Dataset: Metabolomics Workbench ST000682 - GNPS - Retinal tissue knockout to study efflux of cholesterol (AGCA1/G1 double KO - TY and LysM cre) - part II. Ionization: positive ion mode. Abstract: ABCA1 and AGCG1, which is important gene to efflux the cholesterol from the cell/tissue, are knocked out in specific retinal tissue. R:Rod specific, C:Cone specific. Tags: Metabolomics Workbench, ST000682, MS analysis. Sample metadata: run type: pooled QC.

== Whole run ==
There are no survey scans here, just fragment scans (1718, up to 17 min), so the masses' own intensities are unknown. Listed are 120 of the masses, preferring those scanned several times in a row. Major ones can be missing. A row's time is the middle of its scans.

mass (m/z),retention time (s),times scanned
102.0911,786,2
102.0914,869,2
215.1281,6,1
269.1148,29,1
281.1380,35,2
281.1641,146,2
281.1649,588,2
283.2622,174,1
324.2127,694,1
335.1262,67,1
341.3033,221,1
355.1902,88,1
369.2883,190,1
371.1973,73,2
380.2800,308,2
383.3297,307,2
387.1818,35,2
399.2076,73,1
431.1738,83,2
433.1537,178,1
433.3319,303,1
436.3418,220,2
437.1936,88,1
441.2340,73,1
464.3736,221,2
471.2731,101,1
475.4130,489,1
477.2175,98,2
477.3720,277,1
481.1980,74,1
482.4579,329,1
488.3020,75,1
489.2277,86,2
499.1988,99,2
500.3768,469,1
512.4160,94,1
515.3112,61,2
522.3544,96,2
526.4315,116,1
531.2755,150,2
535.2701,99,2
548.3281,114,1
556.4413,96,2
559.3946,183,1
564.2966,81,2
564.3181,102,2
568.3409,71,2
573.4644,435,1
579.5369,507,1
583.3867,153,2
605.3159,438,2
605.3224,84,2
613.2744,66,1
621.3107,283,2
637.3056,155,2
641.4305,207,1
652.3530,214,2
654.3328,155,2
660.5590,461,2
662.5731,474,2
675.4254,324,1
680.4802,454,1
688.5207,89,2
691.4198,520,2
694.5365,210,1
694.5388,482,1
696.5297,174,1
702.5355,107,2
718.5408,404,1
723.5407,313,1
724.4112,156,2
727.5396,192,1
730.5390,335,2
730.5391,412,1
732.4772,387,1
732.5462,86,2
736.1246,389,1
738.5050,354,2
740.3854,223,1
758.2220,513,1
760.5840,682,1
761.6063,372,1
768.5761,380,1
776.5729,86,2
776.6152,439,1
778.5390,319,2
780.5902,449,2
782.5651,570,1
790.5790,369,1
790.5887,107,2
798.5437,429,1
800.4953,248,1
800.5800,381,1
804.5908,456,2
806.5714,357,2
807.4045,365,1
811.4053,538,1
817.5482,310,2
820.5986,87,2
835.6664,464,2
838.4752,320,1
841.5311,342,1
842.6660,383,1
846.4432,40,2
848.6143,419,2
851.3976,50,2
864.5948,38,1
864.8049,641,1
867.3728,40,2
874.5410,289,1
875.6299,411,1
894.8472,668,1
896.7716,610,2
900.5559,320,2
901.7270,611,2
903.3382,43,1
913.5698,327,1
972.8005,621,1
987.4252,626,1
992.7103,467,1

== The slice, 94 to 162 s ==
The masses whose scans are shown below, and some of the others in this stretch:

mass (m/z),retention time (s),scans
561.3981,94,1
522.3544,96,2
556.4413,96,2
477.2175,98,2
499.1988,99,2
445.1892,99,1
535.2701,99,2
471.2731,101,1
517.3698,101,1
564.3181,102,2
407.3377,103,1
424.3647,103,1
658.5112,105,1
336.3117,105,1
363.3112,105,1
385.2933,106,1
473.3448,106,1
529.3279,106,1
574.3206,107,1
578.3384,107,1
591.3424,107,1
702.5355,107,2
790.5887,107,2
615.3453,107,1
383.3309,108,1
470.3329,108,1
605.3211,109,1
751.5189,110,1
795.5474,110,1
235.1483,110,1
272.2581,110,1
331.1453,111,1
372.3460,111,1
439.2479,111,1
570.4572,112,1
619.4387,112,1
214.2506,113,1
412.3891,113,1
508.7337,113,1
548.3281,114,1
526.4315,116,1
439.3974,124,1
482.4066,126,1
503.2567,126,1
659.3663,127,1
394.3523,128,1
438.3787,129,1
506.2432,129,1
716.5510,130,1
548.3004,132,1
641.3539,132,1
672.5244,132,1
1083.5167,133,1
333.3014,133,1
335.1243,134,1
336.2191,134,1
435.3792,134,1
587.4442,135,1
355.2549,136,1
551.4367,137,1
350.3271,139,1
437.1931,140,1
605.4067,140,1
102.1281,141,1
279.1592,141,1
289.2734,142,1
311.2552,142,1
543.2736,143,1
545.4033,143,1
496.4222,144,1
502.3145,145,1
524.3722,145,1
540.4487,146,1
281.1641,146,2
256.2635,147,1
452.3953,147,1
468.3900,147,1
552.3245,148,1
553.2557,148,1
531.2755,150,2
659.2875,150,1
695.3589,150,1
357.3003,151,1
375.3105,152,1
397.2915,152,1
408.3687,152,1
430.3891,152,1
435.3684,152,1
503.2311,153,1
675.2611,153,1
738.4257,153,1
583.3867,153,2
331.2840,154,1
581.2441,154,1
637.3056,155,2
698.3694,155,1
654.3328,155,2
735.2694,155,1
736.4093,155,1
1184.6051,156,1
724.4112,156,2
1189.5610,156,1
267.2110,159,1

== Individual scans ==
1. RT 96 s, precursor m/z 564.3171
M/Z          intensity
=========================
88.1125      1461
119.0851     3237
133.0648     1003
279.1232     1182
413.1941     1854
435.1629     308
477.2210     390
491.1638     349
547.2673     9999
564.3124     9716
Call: Small ions: 119.0851 C9H11+, 88.1125 C5H14N+.

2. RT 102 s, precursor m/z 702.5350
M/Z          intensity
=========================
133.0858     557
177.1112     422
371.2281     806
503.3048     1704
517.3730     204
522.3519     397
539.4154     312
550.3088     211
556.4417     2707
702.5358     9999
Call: Best ion formula, uncertain: C35H76NO12+. Confidence 0.69.
Ranked candidates for C35H72O12 [M+NH4]+: CCCCCCCCCCCCCOCCOCCOCCOCCOCCOCCOCCOCCOCCOCCOCCO 0.39; something else 0.61
Peak formulas, by exact mass: 702.5358: precursor; 539.4154: C28H59O9+; 503.3048: C22H47O12+; 371.2281: C16H35O9+; 177.1112: C8H17O4+; 133.0858: C6H13O3+

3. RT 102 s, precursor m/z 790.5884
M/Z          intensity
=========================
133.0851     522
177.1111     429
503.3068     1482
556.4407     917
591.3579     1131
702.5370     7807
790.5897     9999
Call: Best ion formula, uncertain: C39H84NO14+. The call may need more than this one scan.

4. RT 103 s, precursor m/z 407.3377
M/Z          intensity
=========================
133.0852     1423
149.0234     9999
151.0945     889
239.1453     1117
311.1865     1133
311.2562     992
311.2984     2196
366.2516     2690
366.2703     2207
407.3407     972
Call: Composition C22H47O6+; not identified further. This ion alone may not settle the call.

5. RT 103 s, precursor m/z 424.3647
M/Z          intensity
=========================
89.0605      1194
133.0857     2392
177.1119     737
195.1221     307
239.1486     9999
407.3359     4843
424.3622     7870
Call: [M+NH4]+ of C22H46O6; probably Laureth-5, CCCCCCCCCCCCOCCOCCOCCOCCOCCO or a near isomer. Confidence 0.78. Likely class: Organooxygen compounds.
Peak formulas, by exact mass: 424.3622: precursor; 407.3359: C22H47O6+ (loss of NH3); 239.1486: C10H23O6+

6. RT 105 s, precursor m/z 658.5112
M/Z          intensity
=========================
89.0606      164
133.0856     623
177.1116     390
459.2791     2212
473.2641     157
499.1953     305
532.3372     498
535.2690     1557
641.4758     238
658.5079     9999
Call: Best ion formula, uncertain: C33H72NO11+. The call may need more than this one scan. Confidence 0.58.
Ranked candidates for C33H68O11 [M+NH4]+: C13-Alcohol-10-ethoxylate, CCCCCCCCCCCCCOCCOCCOCCOCCOCCOCCOCCOCCOCCOCCO 0.12; something else 0.88
Peak formulas, by exact mass: 658.5079: precursor; 459.2791: C20H43O11+; 177.1116: C8H17O4+; 133.0856: C6H13O3+; 89.0606: C4H9O2+

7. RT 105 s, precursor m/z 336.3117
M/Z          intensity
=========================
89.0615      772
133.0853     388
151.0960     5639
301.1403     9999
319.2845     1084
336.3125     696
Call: Best ion formula, uncertain: C18H42NO4+. The call may need more than this one scan. Some main peaks are unassigned, so the spectrum may be mixed.

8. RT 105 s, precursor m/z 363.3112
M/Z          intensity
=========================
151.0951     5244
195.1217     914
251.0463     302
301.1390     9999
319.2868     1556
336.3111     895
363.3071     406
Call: Composition C20H43O5+; not identified further. This ion alone may not settle the call. Some main peaks are unassigned, so the spectrum may be mixed.

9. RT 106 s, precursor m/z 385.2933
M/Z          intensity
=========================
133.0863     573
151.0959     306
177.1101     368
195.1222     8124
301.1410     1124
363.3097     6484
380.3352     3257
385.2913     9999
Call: [M+Na]+ of C20H42O5; probably 3,6,9,12-Tetraoxatetracosan-1-ol, CCCCCCCCCCCCOCCOCCOCCOCCO or a near isomer.

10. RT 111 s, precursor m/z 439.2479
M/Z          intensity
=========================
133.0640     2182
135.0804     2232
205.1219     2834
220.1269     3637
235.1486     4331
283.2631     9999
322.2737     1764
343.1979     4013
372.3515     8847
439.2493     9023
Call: No annotation.

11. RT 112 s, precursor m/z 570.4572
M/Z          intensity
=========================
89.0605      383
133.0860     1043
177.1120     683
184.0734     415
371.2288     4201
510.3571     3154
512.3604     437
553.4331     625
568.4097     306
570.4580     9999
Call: C29H64NO9+; most likely C29H60O9 as [M+NH4]+. No structure assigned. Confidence 0.91.
Ranked candidates for C29H60O9 [M+NH4]+: CCCCCCCCCCCC(C)OCCOCCOCCOCCOCCOCCOCCOCCO 0.23; CCCCCCCCCCCCCOCCOCCOCCOCCOCCOCCOCCOCCO 0.06; CCCCCCC(CCCCCC)OCCOCCOCCOCCOCCOCCOCCOCCO (in silico) 0.03; something else 0.68
Peak formulas, by exact mass: 570.4580: precursor; 553.4331: C29H61O9+ (loss of NH3); 371.2288: C16H35O9+; 177.1120: C8H17O4+; 133.0860: C6H13O3+; 89.0605: C4H9O2+

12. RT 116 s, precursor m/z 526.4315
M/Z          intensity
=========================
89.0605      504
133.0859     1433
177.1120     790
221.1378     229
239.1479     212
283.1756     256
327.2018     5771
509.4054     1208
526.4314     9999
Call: C27H60NO8+; most likely C27H56O8 as [M+NH4]+. No structure assigned. Confidence 0.92.
Peak formulas, by exact mass: 526.4314: precursor; 509.4054: C27H57O8+ (loss of NH3); 327.2018: C14H31O8+; 283.1756: C12H27O7+

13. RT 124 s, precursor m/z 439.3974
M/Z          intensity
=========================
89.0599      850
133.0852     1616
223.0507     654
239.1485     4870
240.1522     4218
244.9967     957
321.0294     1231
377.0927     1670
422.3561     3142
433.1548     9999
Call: Small ions: 89.0599 C4H9O2+.

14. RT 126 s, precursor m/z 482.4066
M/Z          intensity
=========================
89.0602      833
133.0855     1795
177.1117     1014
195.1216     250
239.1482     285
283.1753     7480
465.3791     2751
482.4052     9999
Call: C25H56NO7+; most likely C25H52O7 as [M+NH4]+. No structure assigned. Confidence 0.94. Likely class: Organooxygen compounds.
Ranked candidates for C25H52O7 [M+NH4]+: CCCCCCCCCCCCCOCCOCCOCCOCCOCCOCCO 0.22; CCCCCCCCCCCC(C)OCCOCCOCCOCCOCCOCCO (in silico) 0.10; something else 0.68
Peak formulas, by exact mass: 482.4052: precursor; 465.3791: C25H53O7+ (loss of NH3); 283.1753: C12H27O7+

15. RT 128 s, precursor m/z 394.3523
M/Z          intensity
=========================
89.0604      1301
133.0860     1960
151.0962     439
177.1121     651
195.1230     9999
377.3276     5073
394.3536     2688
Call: C21H48NO5+; most likely C21H44O5 as [M+NH4]+. No structure assigned. Confidence 0.95.
Ranked candidates for C21H44O5 [M+NH4]+: 2-[2-[2-(2-tridecoxyethoxy)ethoxy]ethoxy]ethanol, CCCCCCCCCCCCCOCCOCCOCCOCCO 0.26; 2-[2-[2-[2-(11-methyldodecoxy)ethoxy]ethoxy]ethoxy]ethanol, CC(C)CCCCCCCCCCOCCOCCOCCOCCO 0.03; something else 0.71
Peak formulas, by exact mass: 394.3536: precursor; 377.3276: C21H45O5+ (loss of NH3); 195.1230: C8H19O5+; 151.0962: C6H15O4+

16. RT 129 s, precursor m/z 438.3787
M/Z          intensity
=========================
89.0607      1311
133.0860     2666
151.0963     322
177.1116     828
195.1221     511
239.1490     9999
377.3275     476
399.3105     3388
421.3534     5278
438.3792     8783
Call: C23H52NO6+; most likely C23H48O6 as [M+NH4]+. No structure assigned. Confidence 0.96. Likely class: Organooxygen compounds.
Ranked candidates for C23H48O6 [M+NH4]+: 2-[2-[2-[2-(2-tridecoxyethoxy)ethoxy]ethoxy]ethoxy]ethanol, CCCCCCCCCCCCCOCCOCCOCCOCCOCCO 0.20; CCCCCCCCCCCC(C)OCCOCCOCCOCCOCCO (in silico) 0.08; CC(C)CC(C)CCCC(C)CCOCCOCCOCCOCCOCCO 0.03; something else 0.69
Peak formulas, by exact mass: 438.3792: precursor; 421.3534: C23H49O6+ (loss of NH3); 377.3275: C21H45O5+ (loss of C2H7NO); 239.1490: C10H23O6+; 195.1221: C8H19O5+

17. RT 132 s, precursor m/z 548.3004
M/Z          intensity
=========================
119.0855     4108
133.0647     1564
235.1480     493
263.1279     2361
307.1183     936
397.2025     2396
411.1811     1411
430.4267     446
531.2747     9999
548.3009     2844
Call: C33H42NO6+; most likely C33H38O6 as [M+NH4]+. No structure assigned. Confidence 0.90.
Peak formulas, by exact mass: 548.3009: precursor; 531.2747: C33H39O6+ (loss of NH3); 411.1811: C24H27O6+; 397.2025: C24H29O5+; 307.1183: C16H19O6+; 263.1279: C15H19O4+; 235.1480: C18H19+; 133.0647: C9H9O+; 119.0855: C9H11+

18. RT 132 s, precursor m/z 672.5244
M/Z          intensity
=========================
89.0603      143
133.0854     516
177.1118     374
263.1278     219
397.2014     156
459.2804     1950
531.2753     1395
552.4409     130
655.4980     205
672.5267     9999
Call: Best ion formula, uncertain: C34H74NO11+. Confidence 0.53.
Peak formulas, by exact mass: 672.5267: precursor; 655.4980: C34H71O11+ (loss of NH3); 459.2804: C20H43O11+; 263.1278: C15H19O4+; 177.1118: C8H17O4+; 133.0854: C6H13O3+; 89.0603: C4H9O2+

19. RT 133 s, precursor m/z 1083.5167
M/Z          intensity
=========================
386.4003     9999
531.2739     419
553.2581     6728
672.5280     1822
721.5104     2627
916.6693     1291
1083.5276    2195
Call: Elutes with scan 17, and together they fit one molecule, C33H38O6, as [M+NH4]+ there and [2M+Na]+ here. The ion is then C66H76NaO12+.

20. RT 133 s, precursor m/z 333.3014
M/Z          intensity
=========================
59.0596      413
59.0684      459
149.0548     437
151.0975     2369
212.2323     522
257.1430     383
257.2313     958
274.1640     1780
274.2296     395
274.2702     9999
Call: Best ion formula, uncertain: C19H41O4+. The call may need more than this one scan. Some main peaks are unassigned, so the spectrum may be mixed.

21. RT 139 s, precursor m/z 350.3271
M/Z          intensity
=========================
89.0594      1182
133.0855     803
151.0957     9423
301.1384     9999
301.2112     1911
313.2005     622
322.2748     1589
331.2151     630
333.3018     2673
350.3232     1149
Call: C19H44NO4+; most likely C19H40O4 as [M+NH4]+. No structure assigned.

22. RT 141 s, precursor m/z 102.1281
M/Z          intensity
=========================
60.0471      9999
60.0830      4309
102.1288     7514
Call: Best ion formula, uncertain: C6H16N+. Some main peaks are unassigned, so the spectrum may be mixed.

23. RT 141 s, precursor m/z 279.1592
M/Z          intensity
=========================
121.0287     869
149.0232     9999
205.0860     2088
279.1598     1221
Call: [M+H]+ of C16H22O4; a weak lead is Dibutyl phthalate, CCCCOC(=O)c1ccccc1C(=O)OCCCC or something close to it. Confidence 0.52. Likely class: Benzene and substituted derivatives.
Peak formulas, by exact mass: 279.1598: precursor; 205.0860: C12H13O3+ (loss of C4H10O); 149.0232: C8H5O3+; 121.0287: C7H5O2+

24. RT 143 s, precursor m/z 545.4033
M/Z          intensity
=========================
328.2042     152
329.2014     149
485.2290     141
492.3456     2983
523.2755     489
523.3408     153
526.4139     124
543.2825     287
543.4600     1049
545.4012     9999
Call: Best ion formula, uncertain: C28H58NaO8+. This ion alone may not settle the call.

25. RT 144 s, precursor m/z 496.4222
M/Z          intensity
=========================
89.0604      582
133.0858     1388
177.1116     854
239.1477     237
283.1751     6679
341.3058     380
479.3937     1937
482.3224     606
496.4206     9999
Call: C26H58NO7+; most likely C26H54O7 as [M+NH4]+. No structure assigned. Confidence 0.98. Likely class: Organooxygen compounds.
Peak formulas, by exact mass: 496.4206: precursor; 479.3937: C26H55O7+ (loss of NH3); 283.1751: C12H27O7+

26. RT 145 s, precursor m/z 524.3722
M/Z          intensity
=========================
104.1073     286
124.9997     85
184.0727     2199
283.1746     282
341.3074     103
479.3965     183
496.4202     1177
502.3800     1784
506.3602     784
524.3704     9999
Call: LPC 18:0, C26H54NO7P, [M+H]+; lysophosphatidylcholine by its class-specific fragments.
Peak formulas, by exact mass: 524.3704: precursor; 506.3602: C26H53NO6P+ (loss of H2O); 184.0727: C5H15NO4P+; 104.1073: C5H14NO+

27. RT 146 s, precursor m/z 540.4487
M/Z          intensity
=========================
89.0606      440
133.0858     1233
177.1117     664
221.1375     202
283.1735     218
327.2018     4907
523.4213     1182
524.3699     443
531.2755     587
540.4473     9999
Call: C28H62NO8+; most likely C28H58O8 as [M+NH4]+. No structure assigned. Confidence 0.87.
Ranked candidates for C28H58O8 [M+NH4]+: CCCCCCCCCCCCCCOCCOCCOCCOCCOCCOCCOCCO 0.26; CCCCCCCCCCCCC(C)OCCOCCOCCOCCOCCOCCOCCO (in silico) 0.06; something else 0.68
Peak formulas, by exact mass: 540.4473: precursor; 523.4213: C28H59O8+ (loss of NH3); 327.2018: C14H31O8+; 283.1735: C12H27O7+

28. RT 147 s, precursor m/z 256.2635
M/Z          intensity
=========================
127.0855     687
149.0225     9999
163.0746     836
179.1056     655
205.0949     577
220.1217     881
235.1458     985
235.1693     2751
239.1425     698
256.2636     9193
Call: Best ion formula, uncertain: C16H34NO+. The call may need more than this one scan. Some main peaks are unassigned, so the spectrum may be mixed.

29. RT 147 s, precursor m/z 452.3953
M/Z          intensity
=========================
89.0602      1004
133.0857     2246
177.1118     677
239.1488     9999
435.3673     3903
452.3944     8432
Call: C24H54NO6+; most likely C24H50O6 as [M+NH4]+. No structure assigned. Confidence 0.98. Likely class: Organooxygen compounds.
Ranked candidates for C24H50O6 [M+NH4]+: CCCCCCCCCCCCCCOCCOCCOCCOCCOCCO 0.43; CCCCCCCCCCCCC(C)OCCOCCOCCOCCOCCO (in silico) 0.05; something else 0.52
Peak formulas, by exact mass: 452.3944: precursor; 435.3673: C24H51O6+ (loss of NH3); 239.1488: C10H23O6+

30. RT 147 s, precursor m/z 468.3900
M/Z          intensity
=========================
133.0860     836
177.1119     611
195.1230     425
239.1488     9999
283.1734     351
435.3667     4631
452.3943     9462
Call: [M+NH4]+ of C24H50O7; a weak lead is Hexaethylene glycol monododecyl ether, CCCCCCCCCCCCOCCOCCOCCOCCOCCOCCO or something close to it.

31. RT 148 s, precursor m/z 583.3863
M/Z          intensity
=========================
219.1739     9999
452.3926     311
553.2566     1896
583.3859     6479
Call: Best ion formula, uncertain: C33H51N4O5+. Confidence 0.57.
Ranked candidates for C33H47N3O5 [M+NH4]+: CC(C)(C)c1cc(Cn2c(=O)[nH]c(=O)n(Cc3cc(C(C)(C)C)c(O)c(C(C)(C)C)c3)c2=O)cc(C(C)(C)C)c1O 0.46; something else 0.54
Peak formulas, by exact mass: 583.3859: precursor; 219.1739: C15H23O+

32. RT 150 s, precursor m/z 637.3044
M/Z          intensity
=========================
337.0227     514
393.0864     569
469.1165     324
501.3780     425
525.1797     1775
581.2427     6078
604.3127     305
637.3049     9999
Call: Best ion formula, uncertain: C33H51O8P2+. This ion alone may not settle the call. Confidence 0.76.
Peak formulas, by exact mass: 637.3049: precursor; 581.2427: C29H43O8P2+ (loss of C4H8); 525.1797: C25H35O8P2+; 469.1165: C21H27O8P2+; 393.0864: C15H23O8P2+; 337.0227: C11H15O8P2+

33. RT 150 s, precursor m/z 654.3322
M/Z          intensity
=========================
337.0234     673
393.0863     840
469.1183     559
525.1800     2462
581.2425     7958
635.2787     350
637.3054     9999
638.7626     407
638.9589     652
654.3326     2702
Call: Tentatively CC(C)(C)c1ccc(OP2(=O)OCC3(CO2)COP(=O)(Oc2ccc(C(C)(C)C)cc2C(C)(C)C)OC3)c(C(C)(C)C)c1 (C33H50O8P2, [M+NH4]+). Confidence 0.63.
Ranked candidates for C33H50O8P2 [M+NH4]+: CC(C)(C)c1ccc(OP2(=O)OCC3(CO2)COP(=O)(Oc2ccc(C(C)(C)C)cc2C(C)(C)C)OC3)c(C(C)(C)C)c1 0.63; something else 0.37
Peak formulas, by exact mass: 654.3326: precursor; 637.3054: C33H51O8P2+ (loss of NH3); 581.2425: C29H43O8P2+ (loss of C4H11N); 525.1800: C25H35O8P2+; 469.1183: C21H27O8P2+; 393.0863: C15H23O8P2+; 337.0234: C11H15O8P2+

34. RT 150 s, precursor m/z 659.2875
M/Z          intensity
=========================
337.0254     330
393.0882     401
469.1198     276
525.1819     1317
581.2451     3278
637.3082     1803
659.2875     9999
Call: Elutes with scan 33, and the two masses fit one molecule, C33H50O8P2, as [M+NH4]+ there and [M+Na]+ here. That would make the ion C33H50NaO8P2+.
Ranked candidates for C33H50O8P2 [M+Na]+: CC(C)(C)c1ccc(OP2(=O)OCC3(CO2)COP(=O)(Oc2ccc(C(C)(C)C)cc2C(C)(C)C)OC3)c(C(C)(C)C)c1 0.48; something else 0.52
Peak formulas, by exact mass: 659.2875: precursor; 581.2451: C29H43O8P2+ (loss of C4H7Na); 525.1819: C25H35O8P2+; 469.1198: C21H27O8P2+

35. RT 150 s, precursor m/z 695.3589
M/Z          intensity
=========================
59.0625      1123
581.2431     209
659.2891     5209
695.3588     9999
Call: Best ion formula, uncertain: C35H57N2O8P2+. This ion alone may not settle the call.

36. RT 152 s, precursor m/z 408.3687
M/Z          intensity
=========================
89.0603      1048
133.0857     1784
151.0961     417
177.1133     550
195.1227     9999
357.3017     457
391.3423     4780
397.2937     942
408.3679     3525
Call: [M+NH4]+ of C22H46O5; a weak lead is 2-[2-[2-(2-tetradecoxyethoxy)ethoxy]ethoxy]ethanol, CCCCCCCCCCCCCCOCCOCCOCCOCCO or something close to it. Confidence 0.51. Likely class: Organooxygen compounds.
Peak formulas, by exact mass: 408.3679: precursor; 391.3423: C22H47O5+ (loss of NH3); 195.1227: C8H19O5+; 151.0961: C6H15O4+

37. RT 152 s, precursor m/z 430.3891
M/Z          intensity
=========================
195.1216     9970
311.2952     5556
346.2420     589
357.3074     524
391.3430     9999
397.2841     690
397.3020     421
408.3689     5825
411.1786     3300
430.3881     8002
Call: Best ion formula, uncertain: C25H52NO4+.

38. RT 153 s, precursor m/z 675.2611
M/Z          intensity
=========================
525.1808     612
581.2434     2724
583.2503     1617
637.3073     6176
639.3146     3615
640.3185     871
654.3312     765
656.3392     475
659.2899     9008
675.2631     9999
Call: Elutes with scan 33, and together they fit one molecule, C33H50O8P2, as [M+NH4]+ there and [M+K]+ here. That would make the ion C33H50KO8P2+.

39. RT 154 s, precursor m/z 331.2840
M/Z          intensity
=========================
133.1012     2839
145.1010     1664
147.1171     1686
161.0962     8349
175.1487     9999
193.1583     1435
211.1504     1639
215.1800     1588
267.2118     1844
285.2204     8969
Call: No confident match or formula.

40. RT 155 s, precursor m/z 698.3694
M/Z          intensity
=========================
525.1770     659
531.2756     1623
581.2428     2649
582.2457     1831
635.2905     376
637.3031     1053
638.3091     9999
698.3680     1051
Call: Candidate ion formulas, none certain: C42H52NO8+, score 0.22.

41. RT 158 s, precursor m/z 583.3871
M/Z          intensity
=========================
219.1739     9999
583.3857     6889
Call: Best ion formula, uncertain: C33H51N4O5+. Confidence 0.57.
Ranked candidates for C33H47N3O5 [M+NH4]+: CC(C)(C)c1cc(Cn2c(=O)[nH]c(=O)n(Cc3cc(C(C)(C)C)c(O)c(C(C)(C)C)c3)c2=O)cc(C(C)(C)C)c1O 0.46; something else 0.54
Peak formulas, by exact mass: 583.3857: precursor; 219.1739: C15H23O+

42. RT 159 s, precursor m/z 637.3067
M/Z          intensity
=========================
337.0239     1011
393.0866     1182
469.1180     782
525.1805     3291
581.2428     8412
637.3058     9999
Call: Appears at about the same time as scan 33, and the two masses fit one molecule, C33H50O8P2, as [M+NH4]+ there and [M+H]+ here. The ion is then C33H51O8P2+.
Peak formulas, by exact mass: 637.3058: precursor; 581.2428: C29H43O8P2+ (loss of C4H8); 525.1805: C25H35O8P2+; 469.1180: C21H27O8P2+; 393.0866: C15H23O8P2+

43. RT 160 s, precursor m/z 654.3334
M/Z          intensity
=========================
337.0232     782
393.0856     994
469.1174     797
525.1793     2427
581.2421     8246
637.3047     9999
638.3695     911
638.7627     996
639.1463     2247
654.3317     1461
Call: Tentatively CC(C)(C)c1ccc(OP2(=O)OCC3(CO2)COP(=O)(Oc2ccc(C(C)(C)C)cc2C(C)(C)C)OC3)c(C(C)(C)C)c1 (C33H50O8P2, [M+NH4]+). Confidence 0.61.
Ranked candidates for C33H50O8P2 [M+NH4]+: CC(C)(C)c1ccc(OP2(=O)OCC3(CO2)COP(=O)(Oc2ccc(C(C)(C)C)cc2C(C)(C)C)OC3)c(C(C)(C)C)c1 0.61; something else 0.39
Peak formulas, by exact mass: 654.3317: precursor; 637.3047: C33H51O8P2+ (loss of NH3); 581.2421: C29H43O8P2+ (loss of C4H11N); 525.1793: C25H35O8P2+; 469.1174: C21H27O8P2+; 393.0856: C15H23O8P2+; 337.0232: C11H15O8P2+

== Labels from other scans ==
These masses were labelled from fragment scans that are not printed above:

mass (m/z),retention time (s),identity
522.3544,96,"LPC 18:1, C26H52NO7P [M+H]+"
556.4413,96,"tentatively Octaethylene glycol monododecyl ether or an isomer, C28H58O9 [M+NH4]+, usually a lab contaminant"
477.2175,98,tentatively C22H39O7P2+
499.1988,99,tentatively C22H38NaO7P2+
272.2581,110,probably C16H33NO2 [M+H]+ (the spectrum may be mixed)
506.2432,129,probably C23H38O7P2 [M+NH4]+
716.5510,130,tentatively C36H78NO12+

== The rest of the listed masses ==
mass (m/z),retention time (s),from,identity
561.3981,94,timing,"probably [M+Na]+ of the molecule that gives 556.4413 (tentatively Octaethylene glycol monododecyl ether or an isomer), usually a lab contaminant"
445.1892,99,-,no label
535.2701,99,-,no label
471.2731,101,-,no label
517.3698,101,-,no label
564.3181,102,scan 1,no label
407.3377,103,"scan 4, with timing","probably [M+H]+ of the molecule that gives 424.3647 (likely Laureth-5 or an isomer), usually a lab contaminant"
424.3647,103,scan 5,"likely Laureth-5 or an isomer, C22H46O6 [M+NH4]+, usually a lab contaminant"
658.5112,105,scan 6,tentatively C33H72NO11+
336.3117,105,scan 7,"tentatively C18H42NO4+ (the spectrum may be mixed), in a PEG-type series, so probably a contaminant"
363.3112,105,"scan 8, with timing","probably [M+H]+ of the molecule that gives 385.2933 (likely 3,6,9,12-Tetraoxatetracosan-1-ol or an isomer), usually a lab contaminant"
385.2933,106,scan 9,"likely 3,6,9,12-Tetraoxatetracosan-1-ol or an isomer, C20H42O5 [M+Na]+, usually a lab contaminant"
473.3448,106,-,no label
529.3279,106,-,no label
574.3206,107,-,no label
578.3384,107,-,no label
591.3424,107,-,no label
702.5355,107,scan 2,tentatively C35H76NO12+
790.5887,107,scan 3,tentatively C39H84NO14+
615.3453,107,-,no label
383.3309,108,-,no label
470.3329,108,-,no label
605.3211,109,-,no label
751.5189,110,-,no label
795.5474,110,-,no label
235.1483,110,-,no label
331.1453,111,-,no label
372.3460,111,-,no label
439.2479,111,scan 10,no label
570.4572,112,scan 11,"probably C29H60O9 [M+NH4]+, in a PEG-type series, so probably a contaminant"
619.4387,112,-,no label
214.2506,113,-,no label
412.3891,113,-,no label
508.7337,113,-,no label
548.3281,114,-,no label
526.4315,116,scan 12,"probably C27H56O8 [M+NH4]+, in a PEG-type series, so probably a contaminant"
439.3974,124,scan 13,no label
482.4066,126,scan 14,"probably C25H52O7 [M+NH4]+, in a PEG-type series, so probably a contaminant"
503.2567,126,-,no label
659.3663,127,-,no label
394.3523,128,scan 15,"probably C21H44O5 [M+NH4]+, in a PEG-type series, so probably a contaminant"
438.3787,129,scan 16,"probably C23H48O6 [M+NH4]+, in a PEG-type series, so probably a contaminant"
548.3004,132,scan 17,probably C33H38O6 [M+NH4]+
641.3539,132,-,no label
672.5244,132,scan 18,tentatively C34H74NO11+
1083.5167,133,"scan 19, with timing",probably [2M+Na]+ of the molecule that gives 548.3004 (C33H38O6)
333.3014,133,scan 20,tentatively C19H41O4+ (the spectrum may be mixed)
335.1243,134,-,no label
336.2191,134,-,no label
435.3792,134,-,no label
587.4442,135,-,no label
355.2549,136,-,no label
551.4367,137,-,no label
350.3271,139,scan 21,"probably C19H40O4 [M+NH4]+, in a PEG-type series, so probably a contaminant"
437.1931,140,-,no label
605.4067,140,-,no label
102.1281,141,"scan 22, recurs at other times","tentatively C6H16N+ (the spectrum may be mixed) (perhaps background, or a peak's tail)"
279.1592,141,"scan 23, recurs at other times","tentatively Dibutyl phthalate or an isomer, C16H22O4 [M+H]+, usually a lab contaminant (perhaps background, or a peak's tail)"
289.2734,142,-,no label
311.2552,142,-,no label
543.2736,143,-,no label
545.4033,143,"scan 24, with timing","probably [M+Na]+ of the molecule that gives 540.4487 (C28H58O8), in a PEG-type series, so probably a contaminant"
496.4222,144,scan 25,"probably C26H54O7 [M+NH4]+, in a PEG-type series, so probably a contaminant"
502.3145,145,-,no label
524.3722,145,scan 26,"LPC 18:0, C26H54NO7P [M+H]+"
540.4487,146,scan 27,"probably C28H58O8 [M+NH4]+, in a PEG-type series, so probably a contaminant"
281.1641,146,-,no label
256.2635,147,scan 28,tentatively C16H34NO+ (the spectrum may be mixed)
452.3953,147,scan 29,"probably C24H50O6 [M+NH4]+, in a PEG-type series, so probably a contaminant"
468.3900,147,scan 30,"tentatively Hexaethylene glycol monododecyl ether or an isomer, C24H50O7 [M+NH4]+, usually a lab contaminant"
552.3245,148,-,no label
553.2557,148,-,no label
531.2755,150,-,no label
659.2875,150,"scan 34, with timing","probably [M+Na]+ of the molecule that gives 654.3328 (C33H50O8P2), usually a lab contaminant"
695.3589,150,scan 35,tentatively C35H57N2O8P2+
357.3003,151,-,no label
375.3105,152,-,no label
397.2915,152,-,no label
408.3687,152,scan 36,"tentatively 2-[2-[2-(2-tetradecoxyethoxy)ethoxy]ethoxy]ethanol or an isomer, C22H46O5 [M+NH4]+, usually a lab contaminant"
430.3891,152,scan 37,tentatively C25H52NO4+
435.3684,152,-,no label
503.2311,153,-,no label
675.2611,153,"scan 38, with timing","probably [M+K]+ of the molecule that gives 654.3328 (C33H50O8P2), usually a lab contaminant"
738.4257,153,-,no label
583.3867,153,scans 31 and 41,tentatively C33H51N4O5+
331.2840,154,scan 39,no label
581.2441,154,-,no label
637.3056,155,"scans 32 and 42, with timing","probably [M+H]+ of the molecule that gives 654.3328 (C33H50O8P2), usually a lab contaminant"
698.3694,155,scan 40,no label
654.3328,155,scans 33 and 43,"tentatively CC(C)(C)c1ccc(OP2(=O)OCC3(CO2)COP(=O)(Oc2ccc(C(C)(C)C)cc2C(C)(C)C)OC3)c(C(C)(C)C)c1, C33H50O8P2 [M+NH4]+, usually a lab contaminant"
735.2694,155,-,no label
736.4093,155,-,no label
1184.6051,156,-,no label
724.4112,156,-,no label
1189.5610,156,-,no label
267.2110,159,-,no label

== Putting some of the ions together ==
- At 96 s, 2 masses probably come from one molecule, tentatively Octaethylene glycol monododecyl ether or an isomer (C28H58O9), usually a lab contaminant: 556.4413 [M+NH4]+ and 561.3981 [M+Na]+.
- At 103 s, 2 masses probably come from one molecule, likely Laureth-5 or an isomer (C22H46O6), usually a lab contaminant: 424.3647 [M+NH4]+ and 407.3377 [M+H]+.
- At 106 s, 2 masses probably come from one molecule, likely 3,6,9,12-Tetraoxatetracosan-1-ol or an isomer (C20H42O5), usually a lab contaminant: 385.2933 [M+Na]+ and 363.3112 [M+H]+.
- At 132 s, 2 masses probably come from one molecule, C33H38O6: 548.3004 [M+NH4]+ and 1083.5167 [2M+Na]+.
- At 146 s, 2 masses probably come from one molecule, C28H58O8, in a PEG-type series, so probably a contaminant: 540.4487 [M+NH4]+ and 545.4033 [M+Na]+.
- At 155 s, 4 masses probably come from one molecule, tentatively CC(C)(C)c1ccc(OP2(=O)OCC3(CO2)COP(=O)(Oc2ccc(C(C)(C)C)cc2C(C)(C)C)OC3)c(C(C)(C)C)c1 (C33H50O8P2), usually a lab contaminant: 654.3328 [M+NH4]+, 637.3056 [M+H]+, 659.2875 [M+Na]+ and 675.2611 [M+K]+.